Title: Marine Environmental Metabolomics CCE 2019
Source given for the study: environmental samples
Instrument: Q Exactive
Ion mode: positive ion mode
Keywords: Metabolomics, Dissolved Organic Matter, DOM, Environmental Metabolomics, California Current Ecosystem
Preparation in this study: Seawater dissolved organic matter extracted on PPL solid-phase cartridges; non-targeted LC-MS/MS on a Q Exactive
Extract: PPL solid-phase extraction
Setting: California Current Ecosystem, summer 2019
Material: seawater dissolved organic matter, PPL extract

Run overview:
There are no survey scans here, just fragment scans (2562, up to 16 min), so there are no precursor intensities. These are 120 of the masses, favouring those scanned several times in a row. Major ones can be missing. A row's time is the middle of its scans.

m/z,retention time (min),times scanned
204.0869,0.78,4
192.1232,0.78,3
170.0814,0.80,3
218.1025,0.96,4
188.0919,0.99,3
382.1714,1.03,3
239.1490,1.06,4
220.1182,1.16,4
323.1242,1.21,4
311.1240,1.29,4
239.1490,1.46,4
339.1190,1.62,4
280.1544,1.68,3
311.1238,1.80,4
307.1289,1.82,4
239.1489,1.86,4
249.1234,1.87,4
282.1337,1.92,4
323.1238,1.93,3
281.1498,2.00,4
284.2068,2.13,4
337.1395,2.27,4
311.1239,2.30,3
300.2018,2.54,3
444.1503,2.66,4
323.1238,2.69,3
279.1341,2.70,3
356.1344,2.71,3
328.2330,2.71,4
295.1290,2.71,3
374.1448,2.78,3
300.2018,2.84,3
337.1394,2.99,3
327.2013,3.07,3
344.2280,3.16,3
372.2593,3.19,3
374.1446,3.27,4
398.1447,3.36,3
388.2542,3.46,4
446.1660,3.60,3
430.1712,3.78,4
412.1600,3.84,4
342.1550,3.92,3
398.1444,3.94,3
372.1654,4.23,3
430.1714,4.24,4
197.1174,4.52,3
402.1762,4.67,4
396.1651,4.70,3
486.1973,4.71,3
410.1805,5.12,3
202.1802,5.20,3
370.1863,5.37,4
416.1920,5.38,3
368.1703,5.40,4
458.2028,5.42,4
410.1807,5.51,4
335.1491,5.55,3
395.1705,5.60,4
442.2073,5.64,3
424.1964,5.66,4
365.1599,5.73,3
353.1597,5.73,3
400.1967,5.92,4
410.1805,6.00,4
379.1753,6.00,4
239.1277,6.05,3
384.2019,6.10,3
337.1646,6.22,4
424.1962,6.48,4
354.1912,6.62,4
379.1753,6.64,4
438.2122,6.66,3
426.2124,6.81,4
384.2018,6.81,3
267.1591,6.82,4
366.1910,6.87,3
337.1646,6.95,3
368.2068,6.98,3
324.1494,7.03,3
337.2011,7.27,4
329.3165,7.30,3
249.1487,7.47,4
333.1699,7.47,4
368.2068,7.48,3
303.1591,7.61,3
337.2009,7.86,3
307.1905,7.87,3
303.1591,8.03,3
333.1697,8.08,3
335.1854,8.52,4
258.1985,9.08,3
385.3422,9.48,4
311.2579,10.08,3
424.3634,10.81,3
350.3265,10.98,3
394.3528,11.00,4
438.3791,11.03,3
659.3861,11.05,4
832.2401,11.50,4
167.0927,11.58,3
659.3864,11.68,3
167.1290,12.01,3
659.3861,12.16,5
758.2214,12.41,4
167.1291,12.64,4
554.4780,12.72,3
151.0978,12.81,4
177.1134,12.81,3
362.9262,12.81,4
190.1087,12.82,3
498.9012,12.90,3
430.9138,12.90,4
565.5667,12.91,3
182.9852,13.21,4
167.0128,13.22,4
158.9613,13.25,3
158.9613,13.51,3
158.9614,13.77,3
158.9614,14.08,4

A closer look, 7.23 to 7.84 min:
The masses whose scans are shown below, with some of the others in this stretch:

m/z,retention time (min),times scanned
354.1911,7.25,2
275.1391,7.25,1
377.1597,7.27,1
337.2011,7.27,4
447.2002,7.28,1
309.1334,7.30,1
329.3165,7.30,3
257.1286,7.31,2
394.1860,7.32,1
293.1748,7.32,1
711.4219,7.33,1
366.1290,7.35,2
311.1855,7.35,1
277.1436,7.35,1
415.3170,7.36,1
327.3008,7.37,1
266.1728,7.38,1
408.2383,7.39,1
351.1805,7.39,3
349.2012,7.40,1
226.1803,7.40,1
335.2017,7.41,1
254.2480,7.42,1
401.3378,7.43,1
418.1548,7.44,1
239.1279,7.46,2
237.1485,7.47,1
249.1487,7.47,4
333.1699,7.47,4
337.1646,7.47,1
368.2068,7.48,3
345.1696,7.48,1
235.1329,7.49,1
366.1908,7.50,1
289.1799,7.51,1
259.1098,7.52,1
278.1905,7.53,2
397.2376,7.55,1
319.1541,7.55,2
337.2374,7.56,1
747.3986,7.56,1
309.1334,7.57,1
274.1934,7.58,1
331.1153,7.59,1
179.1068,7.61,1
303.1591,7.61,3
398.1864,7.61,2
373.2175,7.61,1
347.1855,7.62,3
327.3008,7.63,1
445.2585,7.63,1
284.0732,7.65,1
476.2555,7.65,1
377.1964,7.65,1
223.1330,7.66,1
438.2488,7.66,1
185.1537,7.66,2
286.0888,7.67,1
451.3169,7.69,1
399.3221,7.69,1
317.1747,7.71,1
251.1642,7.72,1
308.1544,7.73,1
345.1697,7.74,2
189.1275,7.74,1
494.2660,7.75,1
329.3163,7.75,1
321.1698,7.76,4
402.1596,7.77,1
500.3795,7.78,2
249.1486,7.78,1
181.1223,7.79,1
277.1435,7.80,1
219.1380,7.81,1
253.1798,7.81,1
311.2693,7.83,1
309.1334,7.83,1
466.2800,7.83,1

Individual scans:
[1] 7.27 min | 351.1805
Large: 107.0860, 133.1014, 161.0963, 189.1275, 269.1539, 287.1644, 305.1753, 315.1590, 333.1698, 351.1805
C19H27O6+; most likely C19H26O6 as [M+H]+. No structure assigned.
Peaks:
- 351.1805 C19H27O6+ precursor
- 333.1698 C19H25O5+ (H2O lost)
- 305.1753 C18H25O4+ (CH2O2 lost)
- 287.1644 C18H23O3+ (CH2O2 + H2O lost)
- 269.1539 C18H21O2+
- 189.1275 C13H17O+
- 161.0963 C11H13O+
- 107.0860 C8H11+

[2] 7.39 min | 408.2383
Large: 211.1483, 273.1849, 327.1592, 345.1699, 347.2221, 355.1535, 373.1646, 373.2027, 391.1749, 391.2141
C22H34NO6+; most likely C22H30O6 as [M+NH4]+. No structure assigned.
Peaks:
- 391.2141 C22H31O6+ (NH3 lost)
- 373.2027 C22H29O5+ (H2O + NH3 lost)
- 347.2221 C21H31O4+ (CH3NO2 lost)
- 345.1699 C20H25O5+
- 327.1592 C20H23O4+
- 211.1483 C16H19+

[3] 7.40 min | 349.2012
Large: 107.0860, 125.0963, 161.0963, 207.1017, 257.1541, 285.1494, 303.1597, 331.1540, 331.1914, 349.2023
Composition C20H29O5+; not identified further.
Peaks:
- 349.2023 C20H29O5+ precursor
- 331.1914 C20H27O4+ (H2O lost)
- 303.1597 C18H23O4+ (C2H6O lost)
- 285.1494 C18H21O3+
- 257.1541 C17H21O2+ (C3H8O3 lost)
- 207.1017 C12H15O3+
- 161.0963 C11H13O+
- 125.0963 C8H13O+
- 107.0860 C8H11+

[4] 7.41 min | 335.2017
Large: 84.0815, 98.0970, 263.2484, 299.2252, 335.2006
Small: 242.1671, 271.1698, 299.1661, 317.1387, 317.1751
Precursor loses HCl to 299.2252. By mass alone: 98.0970 C6H12N+, 84.0815 C5H10N+. Formula: undetermined. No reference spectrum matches.

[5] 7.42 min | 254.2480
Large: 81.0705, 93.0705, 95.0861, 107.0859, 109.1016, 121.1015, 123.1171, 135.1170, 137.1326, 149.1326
Composition C16H32NO+; not identified further. Class: Prenol lipids.
Possible structures for C16H28O [M+NH4]+ (probability):
- 3-methoxy-3,7,11-trimethyldodeca-1,6,10-triene, C=CC(C)(CCC=C(C)CCC=C(C)C)OC, p=0.19
- 1-methoxy-3,7,11-trimethyldodeca-2,6,10-triene, COCC=C(C)CCC=C(C)CCC=C(C)C, p=0.05
- something else, p=0.76
Peaks:
- 137.1326 C10H17+
- 135.1170 C10H15+
- 123.1171 C9H15+
- 109.1016 C8H13+
- 107.0859 C8H11+
- 95.0861 C7H11+
- 93.0705 C7H9+
- 81.0705 C6H9+

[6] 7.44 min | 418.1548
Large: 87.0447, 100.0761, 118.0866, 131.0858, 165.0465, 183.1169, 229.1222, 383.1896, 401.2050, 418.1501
By mass alone: 131.0858 C10H11+, 118.0866 C5H12NO2+, 100.0761 C5H10NO+, 87.0447 C4H7O2+. Formula: undetermined. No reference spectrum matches.

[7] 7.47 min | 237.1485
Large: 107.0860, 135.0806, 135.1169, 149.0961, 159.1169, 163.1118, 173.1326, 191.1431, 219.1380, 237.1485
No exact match. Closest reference: Terrecyclic Acid, C=C1C(=O)CC2C3CCC(C(=O)O)C12CC3(C)C ([M+H]+ 249.1485), shifted by -12.0000 (-C). Likely C14H20O3, observed as [M+H]+. Treat the relationship as a lead only.
Peaks:
- 237.1485 C14H21O3+ precursor
- 219.1380 C14H19O2+ (H2O lost)
- 191.1431 C13H19O+ (CH2O2 lost)
- 173.1326 C13H17+ (CH2O2 + H2O lost)
- 163.1118 C11H15O+ (C3H6O2 lost)
- 159.1169 C12H15+ (C2H6O3 lost)
- 149.0961 C10H13O+ (C4H8O2 lost)
- 135.1169 C10H15+
- 135.0806 C9H11O+
- 107.0860 C8H11+

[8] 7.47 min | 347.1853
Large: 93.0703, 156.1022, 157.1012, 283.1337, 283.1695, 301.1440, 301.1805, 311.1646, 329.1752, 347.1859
Composition C20H27O5+; not identified further.
Peaks:
- 347.1859 C20H27O5+ precursor
- 329.1752 C20H25O4+ (H2O lost)
- 311.1646 C20H23O3+ (2 H2O lost)
- 301.1805 C19H25O3+ (CH2O2 lost)
- 301.1440 C18H21O4+ (C2H6O lost)
- 283.1695 C19H23O2+ (CH2O2 + H2O lost)
- 283.1337 C18H19O3+
- 157.1012 C12H13+
- 93.0703 C7H9+

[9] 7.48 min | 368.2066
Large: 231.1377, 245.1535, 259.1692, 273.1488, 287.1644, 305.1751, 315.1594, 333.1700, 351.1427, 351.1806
C19H30NO6+; most likely C19H26O6 as [M+NH4]+. No structure assigned.
Peaks:
- 351.1806 C19H27O6+ (NH3 lost)
- 333.1700 C19H25O5+ (H2O + NH3 lost)
- 315.1594 C19H23O4+ (2 H2O + NH3 lost)
- 305.1751 C18H25O4+ (CH5NO2 lost)
- 287.1644 C18H23O3+
- 273.1488 C17H21O3+
- 245.1535 C16H21O2+

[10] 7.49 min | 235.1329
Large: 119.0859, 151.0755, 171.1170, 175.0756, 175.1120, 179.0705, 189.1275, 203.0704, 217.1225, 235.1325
Composition C14H19O3+; not identified further.
Peaks:
- 235.1325 C14H19O3+ precursor
- 217.1225 C14H17O2+ (H2O lost)
- 189.1275 C13H17O+ (CH2O2 lost)
- 179.0705 C10H11O3+ (C4H8 lost)
- 175.1120 C12H15O+ (C2H4O2 lost)
- 175.0756 C11H11O2+ (C3H8O lost)
- 171.1170 C13H15+ (CH2O2 + H2O lost)
- 151.0755 C9H11O2+ (C5H8O lost)
- 119.0859 C9H11+

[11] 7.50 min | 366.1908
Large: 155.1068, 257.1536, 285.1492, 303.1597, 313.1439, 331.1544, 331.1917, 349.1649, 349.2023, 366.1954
C19H28NO6+; most likely C19H24O6 as [M+NH4]+. No structure assigned.
Peaks:
- 366.1954 C19H28NO6+ precursor
- 349.1649 C19H25O6+ (NH3 lost)
- 331.1544 C19H23O5+ (H2O + NH3 lost)
- 313.1439 C19H21O4+ (2 H2O + NH3 lost)
- 303.1597 C18H23O4+ (CH5NO2 lost)
- 285.1492 C18H21O3+
- 257.1536 C17H21O2+
- 155.1068 C9H15O2+

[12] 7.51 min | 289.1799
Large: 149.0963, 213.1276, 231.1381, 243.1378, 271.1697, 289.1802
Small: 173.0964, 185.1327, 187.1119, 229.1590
Composition C18H25O3+; not identified further.
Peaks:
- 289.1802 C18H25O3+ precursor
- 271.1697 C18H23O2+ (H2O lost)
- 231.1381 C15H19O2+ (C3H6O lost)
- 229.1590 C16H21O+ (C2H4O2 lost)
- 213.1276 C15H17O+ (C3H8O2 lost)
- 187.1119 C13H15O+
- 185.1327 C14H17+
- 173.0964 C12H13O+
- 149.0963 C10H13O+

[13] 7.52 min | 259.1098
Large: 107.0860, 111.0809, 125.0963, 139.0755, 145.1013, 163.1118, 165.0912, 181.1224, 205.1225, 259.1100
Tentative formulas, best first: C12H20O4P+, score 0.75; C13H20ClO3+, score 0.19. The first would be C12H19O4P as [M+H]+. If C12H20O4P+: assigned ions: 163.1118 C11H15O+, 125.0963 C8H13O+, 111.0809 C7H11O+, 107.0860 C8H11+. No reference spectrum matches.

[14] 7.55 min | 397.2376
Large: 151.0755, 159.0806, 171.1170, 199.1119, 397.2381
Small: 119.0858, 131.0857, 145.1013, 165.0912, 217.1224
Composition C25H33O4+; not identified further.
Peaks:
- 397.2381 C25H33O4+ precursor
- 217.1224 C14H17O2+
- 199.1119 C14H15O+
- 171.1170 C13H15+
- 165.0912 C10H13O2+
- 159.0806 C11H11O+
- 151.0755 C9H11O2+
- 131.0857 C10H11+
- 119.0858 C9H11+

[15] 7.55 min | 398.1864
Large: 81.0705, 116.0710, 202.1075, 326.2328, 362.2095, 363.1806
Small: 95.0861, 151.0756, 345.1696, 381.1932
By mass alone: 116.0710 C5H10NO2+, 95.0861 C7H11+, 81.0705 C6H9+. Formula: undetermined. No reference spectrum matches.

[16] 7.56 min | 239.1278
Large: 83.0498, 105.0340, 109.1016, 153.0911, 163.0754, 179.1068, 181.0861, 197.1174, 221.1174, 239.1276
C13H19O4+; most likely C13H18O4 as [M+H]+. No structure assigned. Class: Benzene and substituted derivatives.
Peaks:
- 239.1276 C13H19O4+ precursor
- 221.1174 C13H17O3+ (H2O lost)
- 197.1174 C11H17O3+ (C2H2O lost)
- 181.0861 C10H13O3+ (C3H6O lost)
- 179.1068 C11H15O2+ (C2H4O2 lost)
- 163.0754 C10H11O2+ (C3H8O2 lost)
- 153.0911 C9H13O2+ (C4H6O2 lost)
- 109.1016 C8H13+
- 105.0340 C7H5O+
- 83.0498 C5H7O+

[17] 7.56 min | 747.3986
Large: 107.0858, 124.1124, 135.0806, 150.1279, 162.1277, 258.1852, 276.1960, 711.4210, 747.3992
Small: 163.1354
By mass alone: 150.1279 C10H16N+, 135.0806 C9H11O+, 124.1124 C8H14N+, 107.0858 C8H11+. Formula: undetermined. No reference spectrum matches.

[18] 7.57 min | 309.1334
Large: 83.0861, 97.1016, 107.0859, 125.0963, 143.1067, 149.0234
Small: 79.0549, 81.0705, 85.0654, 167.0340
[M+H]+ of C16H20O6; probably Mono-(2-ethyl-5-carboxypentyl) phthalate, CCC(CCCC(=O)O)COC(=O)c1ccccc1C(=O)O or a near isomer.
Possible structures for C16H20O6 [M+H]+ (probability):
- Mono-(2-ethyl-5-carboxypentyl) phthalate, CCC(CCCC(=O)O)COC(=O)c1ccccc1C(=O)O, p=0.48
- mono[2-(carboxymethyl)hexyl] phthalate, CCCCC(COC(=O)c1ccccc1C(=O)O)CC(=O)O, p=0.18
- mono(7-carboxyheptyl) phthalate, O=C(O)CCCCCCCOC(=O)c1ccccc1C(=O)O, p=0.04
- Mono(2-ethyl-5-carboxypentyl) terephthalate, CCC(CCCC(=O)O)COC(=O)c1ccc(C(=O)O)cc1, p=0.03
- something else, p=0.27
Peaks:
- 149.0234 C8H5O3+
- 143.1067 C8H15O2+
- 125.0963 C8H13O+
- 107.0859 C8H11+
- 97.1016 C7H13+
- 85.0654 C5H9O+
- 83.0861 C6H11+
- 81.0705 C6H9+

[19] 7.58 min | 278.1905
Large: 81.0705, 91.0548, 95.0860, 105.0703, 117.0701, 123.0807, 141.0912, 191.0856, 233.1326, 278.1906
Composition C20H24N+; not identified further. Class: Dibenzocycloheptenes.
Peaks:
- 278.1906 C20H24N+ precursor
- 233.1326 C18H17+ (C2H7N lost)
- 191.0856 C15H11+ (C5H13N lost)
- 117.0701 C9H9+
- 105.0703 C8H9+
- 95.0860 C7H11+
- 91.0548 C7H7+
- 81.0705 C6H9+

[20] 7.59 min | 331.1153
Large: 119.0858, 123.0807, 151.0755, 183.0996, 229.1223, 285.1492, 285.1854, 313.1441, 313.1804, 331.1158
Elutes with scan 18, and together they fit one molecule, C16H20O6, as [M+H]+ there and [M+Na]+ here. That would make the ion C16H20NaO6+.
Peaks:
- 331.1158 C16H20NaO6+ precursor
- 229.1223 C15H17O2+
- 183.0996 C8H16NaO3+
- 151.0755 C9H11O2+
- 123.0807 C8H11O+
- 119.0858 C9H11+

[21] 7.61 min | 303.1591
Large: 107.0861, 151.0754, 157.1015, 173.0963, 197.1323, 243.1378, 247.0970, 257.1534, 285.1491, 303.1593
Composition C18H23O4+; not identified further.
Peaks:
- 303.1593 C18H23O4+ precursor
- 285.1491 C18H21O3+ (H2O lost)
- 247.0970 C14H15O4+ (C4H8 lost)
- 197.1323 C15H17+
- 173.0963 C12H13O+
- 157.1015 C12H13+
- 151.0754 C9H11O2+
- 107.0861 C8H11+

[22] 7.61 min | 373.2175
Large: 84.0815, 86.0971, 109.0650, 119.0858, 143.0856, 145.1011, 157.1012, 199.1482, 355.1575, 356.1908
By mass alone: 143.0856 C11H11+, 119.0858 C9H11+, 109.0650 C7H9O+, 86.0971 C5H12N+, 84.0815 C5H10N+. Formula: undetermined. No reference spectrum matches.

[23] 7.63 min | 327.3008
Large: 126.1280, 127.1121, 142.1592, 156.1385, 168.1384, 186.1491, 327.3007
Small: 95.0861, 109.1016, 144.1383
C19H39N2O2+; most likely C19H38N2O2 as [M+H]+. No structure assigned.
Peaks:
- 327.3007 C19H39N2O2+ precursor
- 186.1491 C10H20NO2+
- 168.1384 C10H18NO+
- 156.1385 C9H18NO+
- 144.1383 C8H18NO+
- 142.1592 C9H20N+
- 127.1121 C8H15O+
- 126.1280 C8H16N+
- 109.1016 C8H13+

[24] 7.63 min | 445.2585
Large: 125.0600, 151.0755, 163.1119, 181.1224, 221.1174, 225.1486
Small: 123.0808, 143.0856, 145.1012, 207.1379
Ion formula probably C26H37O6+.
Peaks:
- 225.1486 C13H21O3+
- 221.1174 C13H17O3+
- 207.1379 C13H19O2+
- 181.1224 C11H17O2+
- 163.1119 C11H15O+
- 151.0755 C9H11O2+
- 143.0856 C11H11+
- 125.0600 C7H9O2+
- 123.0808 C8H11O+

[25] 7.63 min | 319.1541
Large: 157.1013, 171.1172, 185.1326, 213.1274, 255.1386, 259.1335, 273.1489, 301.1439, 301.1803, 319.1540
C18H23O5+; most likely C18H22O5 as [M+H]+. No structure assigned.
Peaks:
- 319.1540 C18H23O5+ precursor
- 301.1439 C18H21O4+ (H2O lost)
- 273.1489 C17H21O3+ (CH2O2 lost)
- 259.1335 C16H19O3+ (C2H4O2 lost)
- 255.1386 C17H19O2+ (CH2O2 + H2O lost)
- 213.1274 C15H17O+
- 185.1326 C14H17+
- 171.1172 C13H15+
- 157.1013 C12H13+

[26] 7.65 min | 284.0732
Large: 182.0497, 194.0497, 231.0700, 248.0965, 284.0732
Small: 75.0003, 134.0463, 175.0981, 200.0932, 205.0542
C11H15ClN5S+; most likely C11H14ClN5S as [M+H]+. No structure assigned.
Peaks:
- 284.0732 C11H15ClN5S+ precursor
- 248.0965 C11H14N5S+ (HCl lost)
- 200.0932 C10H10N5+
- 182.0497 C6H8N5S+
- 175.0981 C9H11N4+
- 134.0463 C5H4N5+
- 75.0003 C3H4Cl+

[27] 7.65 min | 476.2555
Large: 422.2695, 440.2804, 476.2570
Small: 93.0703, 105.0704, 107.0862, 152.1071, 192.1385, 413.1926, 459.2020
Precursor loses HCl to 440.2804. By mass alone: 152.1071 C9H14NO+, 107.0862 C8H11+, 105.0704 C8H9+, 93.0703 C7H9+. Formula: undetermined. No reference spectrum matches.

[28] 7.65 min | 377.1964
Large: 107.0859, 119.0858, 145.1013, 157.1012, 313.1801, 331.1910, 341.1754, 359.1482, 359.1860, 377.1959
C21H29O6+; most likely C21H28O6 as [M+H]+. No structure assigned. Class: Prenol lipids.
Peaks:
- 377.1959 C21H29O6+ precursor
- 359.1860 C21H27O5+ (H2O lost)
- 341.1754 C21H25O4+ (2 H2O lost)
- 331.1910 C20H27O4+ (CH2O2 lost)
- 313.1801 C20H25O3+ (CH2O2 + H2O lost)
- 157.1012 C12H13+
- 119.0858 C9H11+
- 107.0859 C8H11+

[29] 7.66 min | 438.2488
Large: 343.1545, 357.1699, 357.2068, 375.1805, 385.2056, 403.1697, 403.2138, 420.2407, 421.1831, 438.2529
Composition C23H36NO7+; not identified further.
Peaks:
- 438.2529 C23H36NO7+ precursor
- 420.2407 C23H34NO6+ (H2O lost)
- 403.2138 C23H31O6+ (H2O + NH3 lost)
- 375.1805 C21H27O6+
- 357.2068 C22H29O4+
- 357.1699 C21H25O5+
- 343.1545 C20H23O5+

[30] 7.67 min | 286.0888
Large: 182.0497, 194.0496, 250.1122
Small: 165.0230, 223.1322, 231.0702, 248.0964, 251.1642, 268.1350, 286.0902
C11H17ClN5S+; most likely C11H16ClN5S as [M+H]+. No structure assigned.
Peaks:
- 286.0902 C11H17ClN5S+ precursor
- 250.1122 C11H16N5S+ (HCl lost)
- 182.0497 C6H8N5S+

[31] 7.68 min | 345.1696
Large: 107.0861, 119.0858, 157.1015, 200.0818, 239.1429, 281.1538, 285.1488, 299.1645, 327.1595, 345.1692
Composition C20H25O5+; not identified further.
Peaks:
- 345.1692 C20H25O5+ precursor
- 327.1595 C20H23O4+ (H2O lost)
- 299.1645 C19H23O3+ (CH2O2 lost)
- 285.1488 C18H21O3+ (C2H4O2 lost)
- 281.1538 C19H21O2+ (CH2O2 + H2O lost)
- 239.1429 C17H19O+
- 157.1015 C12H13+
- 119.0858 C9H11+
- 107.0861 C8H11+

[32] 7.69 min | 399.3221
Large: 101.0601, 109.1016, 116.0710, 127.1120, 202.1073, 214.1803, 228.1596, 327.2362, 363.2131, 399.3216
Ion formula probably C22H43N2O4+.
Peaks:
- 399.3216 C22H43N2O4+ precursor
- 228.1596 C12H22NO3+
- 214.1803 C12H24NO2+
- 202.1073 C9H16NO4+
- 127.1120 C8H15O+
- 116.0710 C5H10NO2+
- 109.1016 C8H13+
- 101.0601 C5H9O2+

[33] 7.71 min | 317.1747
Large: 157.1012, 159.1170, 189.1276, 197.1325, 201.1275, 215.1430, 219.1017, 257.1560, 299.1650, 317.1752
Composition C19H25O4+; not identified further.
Peaks:
- 317.1752 C19H25O4+ precursor
- 299.1650 C19H23O3+ (H2O lost)
- 219.1017 C13H15O3+ (C6H10O lost)
- 215.1430 C15H19O+
- 201.1275 C14H17O+
- 197.1325 C15H17+
- 189.1276 C13H17O+
- 159.1170 C12H15+
- 157.1012 C12H13+

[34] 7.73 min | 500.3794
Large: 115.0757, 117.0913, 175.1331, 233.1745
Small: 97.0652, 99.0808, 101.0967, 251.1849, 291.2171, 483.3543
Likely PPG (8), CC(O)COC(C)COC(C)COC(C)COC(C)COC(C)COC(C)COC(C)CO (C24H50O9, [M+NH4]+).
Possible structures for C24H50O9 [M+NH4]+ (probability):
- PPG (8), CC(O)COC(C)COC(C)COC(C)COC(C)COC(C)COC(C)COC(C)CO, p=0.75
- OCCCOCCCOCCCOCCCOCCCOCCCOCCCOCCCO, p=0.05
- CC(O)COC(C)COC(C)COC(C)COCC(C)OCC(C)OCC(C)OCC(C)O, p=0.04
- something else, p=0.16
Peaks:
- 483.3543 C24H51O9+ (NH3 lost)
- 175.1331 C9H19O3+
- 117.0913 C6H13O2+
- 115.0757 C6H11O2+
- 97.0652 C6H9O+

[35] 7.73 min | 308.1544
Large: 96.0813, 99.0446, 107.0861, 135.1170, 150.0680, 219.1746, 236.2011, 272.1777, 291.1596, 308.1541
Precursor loses HCl to 272.1777. By mass alone: 135.1170 C10H15+, 107.0861 C8H11+, 99.0446 C5H7O2+, 96.0813 C6H10N+. Formula: undetermined. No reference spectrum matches.

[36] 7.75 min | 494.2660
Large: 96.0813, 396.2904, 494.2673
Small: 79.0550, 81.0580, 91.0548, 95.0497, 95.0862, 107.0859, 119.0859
Precursor loses H3PO4 to 396.2904. By mass alone: 96.0813 C6H10N+, 95.0497 C6H7O+. Formula: undetermined. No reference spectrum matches.

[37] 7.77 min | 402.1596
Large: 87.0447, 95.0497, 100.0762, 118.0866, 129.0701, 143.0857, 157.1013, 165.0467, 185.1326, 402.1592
By mass alone: 157.1013 C12H13+, 143.0857 C11H11+, 129.0701 C10H9+, 118.0866 C5H12NO2+, 100.0762 C5H10NO+, 95.0497 C6H7O+, 87.0447 C4H7O2+. Formula: undetermined. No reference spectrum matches.

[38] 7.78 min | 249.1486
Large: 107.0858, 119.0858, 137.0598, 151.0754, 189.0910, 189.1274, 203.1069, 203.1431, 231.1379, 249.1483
Precursor loses H2O to 231.1379, CH2O2 to 203.1431, C2H6O to 203.1069, C2H4O2 to 189.1274. By mass alone: 119.0858 C9H11+, 107.0858 C8H11+. Formula: undetermined. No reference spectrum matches.

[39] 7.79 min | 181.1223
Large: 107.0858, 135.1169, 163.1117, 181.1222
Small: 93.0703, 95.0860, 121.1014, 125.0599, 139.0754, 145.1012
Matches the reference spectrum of Dihydroactinidiolide. Formula C11H16O2, ion [M+H]+, structure CC1(C)CCCC2(C)OC(=O)C=C12. Class: Organoheterocyclic compounds > Benzofurans.
Peaks:
- 181.1222 C11H17O2+ precursor
- 163.1117 C11H15O+ (H2O lost)
- 139.0754 C8H11O2+ (C3H6 lost)
- 135.1169 C10H15+ (CH2O2 lost)
- 125.0599 C7H9O2+ (C4H8 lost)
- 107.0858 C8H11+ (C3H6O2 lost)
- 95.0860 C7H11+ (C4H6O2 lost)
- 93.0703 C7H9+ (C4H8O2 lost)

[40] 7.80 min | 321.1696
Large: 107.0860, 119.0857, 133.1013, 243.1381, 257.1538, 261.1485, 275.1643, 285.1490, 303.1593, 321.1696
C18H25O5+; most likely C18H24O5 as [M+H]+. No structure assigned.
Peaks:
- 321.1696 C18H25O5+ precursor
- 303.1593 C18H23O4+ (H2O lost)
- 285.1490 C18H21O3+ (2 H2O lost)
- 275.1643 C17H23O3+ (CH2O2 lost)
- 257.1538 C17H21O2+ (CH2O2 + H2O lost)
- 243.1381 C16H19O2+ (C2H6O3 lost)
- 119.0857 C9H11+
- 107.0860 C8H11+

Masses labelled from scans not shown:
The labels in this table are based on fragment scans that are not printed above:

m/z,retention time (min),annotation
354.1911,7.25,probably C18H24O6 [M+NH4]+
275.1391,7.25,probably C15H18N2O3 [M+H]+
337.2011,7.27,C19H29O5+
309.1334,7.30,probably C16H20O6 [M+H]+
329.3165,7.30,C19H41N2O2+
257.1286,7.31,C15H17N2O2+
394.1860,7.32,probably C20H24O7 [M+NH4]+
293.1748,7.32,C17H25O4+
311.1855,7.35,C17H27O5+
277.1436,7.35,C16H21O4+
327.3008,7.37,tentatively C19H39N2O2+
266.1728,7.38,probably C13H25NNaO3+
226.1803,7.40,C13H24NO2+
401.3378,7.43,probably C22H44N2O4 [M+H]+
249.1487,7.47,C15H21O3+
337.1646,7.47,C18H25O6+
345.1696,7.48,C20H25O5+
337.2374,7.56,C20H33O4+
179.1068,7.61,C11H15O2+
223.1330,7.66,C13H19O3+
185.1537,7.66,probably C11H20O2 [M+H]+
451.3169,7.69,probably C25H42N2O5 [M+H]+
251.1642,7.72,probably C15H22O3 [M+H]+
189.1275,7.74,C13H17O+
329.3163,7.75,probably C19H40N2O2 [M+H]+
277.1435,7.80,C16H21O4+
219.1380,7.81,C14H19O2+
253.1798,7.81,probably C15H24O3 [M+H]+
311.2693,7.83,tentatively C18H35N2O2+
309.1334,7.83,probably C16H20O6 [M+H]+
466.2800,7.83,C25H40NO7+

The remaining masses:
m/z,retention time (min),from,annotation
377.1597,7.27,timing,probably [M+H]+ of the molecule that gives 394.1860 (C20H24O7)
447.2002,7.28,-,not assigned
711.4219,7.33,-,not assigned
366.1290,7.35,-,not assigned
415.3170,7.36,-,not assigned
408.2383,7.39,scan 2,probably C22H30O6 [M+NH4]+
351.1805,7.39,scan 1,probably C19H26O6 [M+H]+
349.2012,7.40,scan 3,C20H29O5+
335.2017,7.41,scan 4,not assigned
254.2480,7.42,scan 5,C16H32NO+
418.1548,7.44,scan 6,not assigned
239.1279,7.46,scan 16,probably C13H18O4 [M+H]+
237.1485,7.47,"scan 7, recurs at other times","probably C14H20O3 [M+H]+ (perhaps background, or a peak's tail)"
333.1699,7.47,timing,probably [M+H-H2O]+ of the molecule that gives 351.1805 (C19H26O6)
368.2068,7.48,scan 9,probably C19H26O6 [M+NH4]+
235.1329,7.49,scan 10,C14H19O3+
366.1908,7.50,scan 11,probably C19H24O6 [M+NH4]+
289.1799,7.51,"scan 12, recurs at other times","C18H25O3+ (perhaps background, or a peak's tail)"
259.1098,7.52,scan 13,not assigned
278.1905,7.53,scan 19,C20H24N+
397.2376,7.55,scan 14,C25H33O4+
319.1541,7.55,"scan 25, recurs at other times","probably C18H22O5 [M+H]+ (perhaps background, or a peak's tail)"
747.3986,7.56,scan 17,not assigned
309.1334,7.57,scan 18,"likely Mono-(2-ethyl-5-carboxypentyl) phthalate or an isomer, C16H20O6 [M+H]+, usually a lab contaminant"
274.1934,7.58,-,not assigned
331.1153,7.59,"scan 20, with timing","probably [M+Na]+ of the molecule that gives 309.1334 (likely Mono-(2-ethyl-5-carboxypentyl) phthalate or an isomer), usually a lab contaminant"
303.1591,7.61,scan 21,C18H23O4+
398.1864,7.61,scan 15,not assigned
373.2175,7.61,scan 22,not assigned
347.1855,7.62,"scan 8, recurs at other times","C20H27O5+ (perhaps background, or a peak's tail)"
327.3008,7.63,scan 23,probably C19H38N2O2 [M+H]+
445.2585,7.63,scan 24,tentatively C26H37O6+
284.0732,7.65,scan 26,probably C11H14ClN5S [M+H]+
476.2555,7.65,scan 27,not assigned
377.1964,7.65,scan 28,probably C21H28O6 [M+H]+
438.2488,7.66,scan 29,C23H36NO7+
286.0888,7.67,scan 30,probably C11H16ClN5S [M+H]+
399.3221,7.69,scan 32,tentatively C22H43N2O4+
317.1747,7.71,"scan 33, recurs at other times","C19H25O4+ (perhaps background, or a peak's tail)"
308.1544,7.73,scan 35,not assigned
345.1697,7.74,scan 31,C20H25O5+
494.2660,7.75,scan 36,not assigned
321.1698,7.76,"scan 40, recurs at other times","probably C18H24O5 [M+H]+ (perhaps background, or a peak's tail)"
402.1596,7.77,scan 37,not assigned
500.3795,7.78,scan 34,"likely PPG (8), C24H50O9 [M+NH4]+, usually a lab contaminant"
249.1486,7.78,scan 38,not assigned
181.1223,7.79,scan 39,"putatively Dihydroactinidiolide, C11H16O2 [M+H]+"

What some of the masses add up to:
- At 7.32 min, 2 masses probably come from one molecule, C20H24O7: 394.1860 [M+NH4]+ and 377.1597 [M+H]+.
- At 7.39 min, 2 masses probably come from one molecule, C19H26O6: 351.1805 [M+H]+ and 333.1699 [M+H-H2O]+.
- At 7.57 min, 2 masses probably come from one molecule, likely Mono-(2-ethyl-5-carboxypentyl) phthalate or an isomer (C16H20O6), usually a lab contaminant: 309.1334 [M+H]+ and 331.1153 [M+Na]+.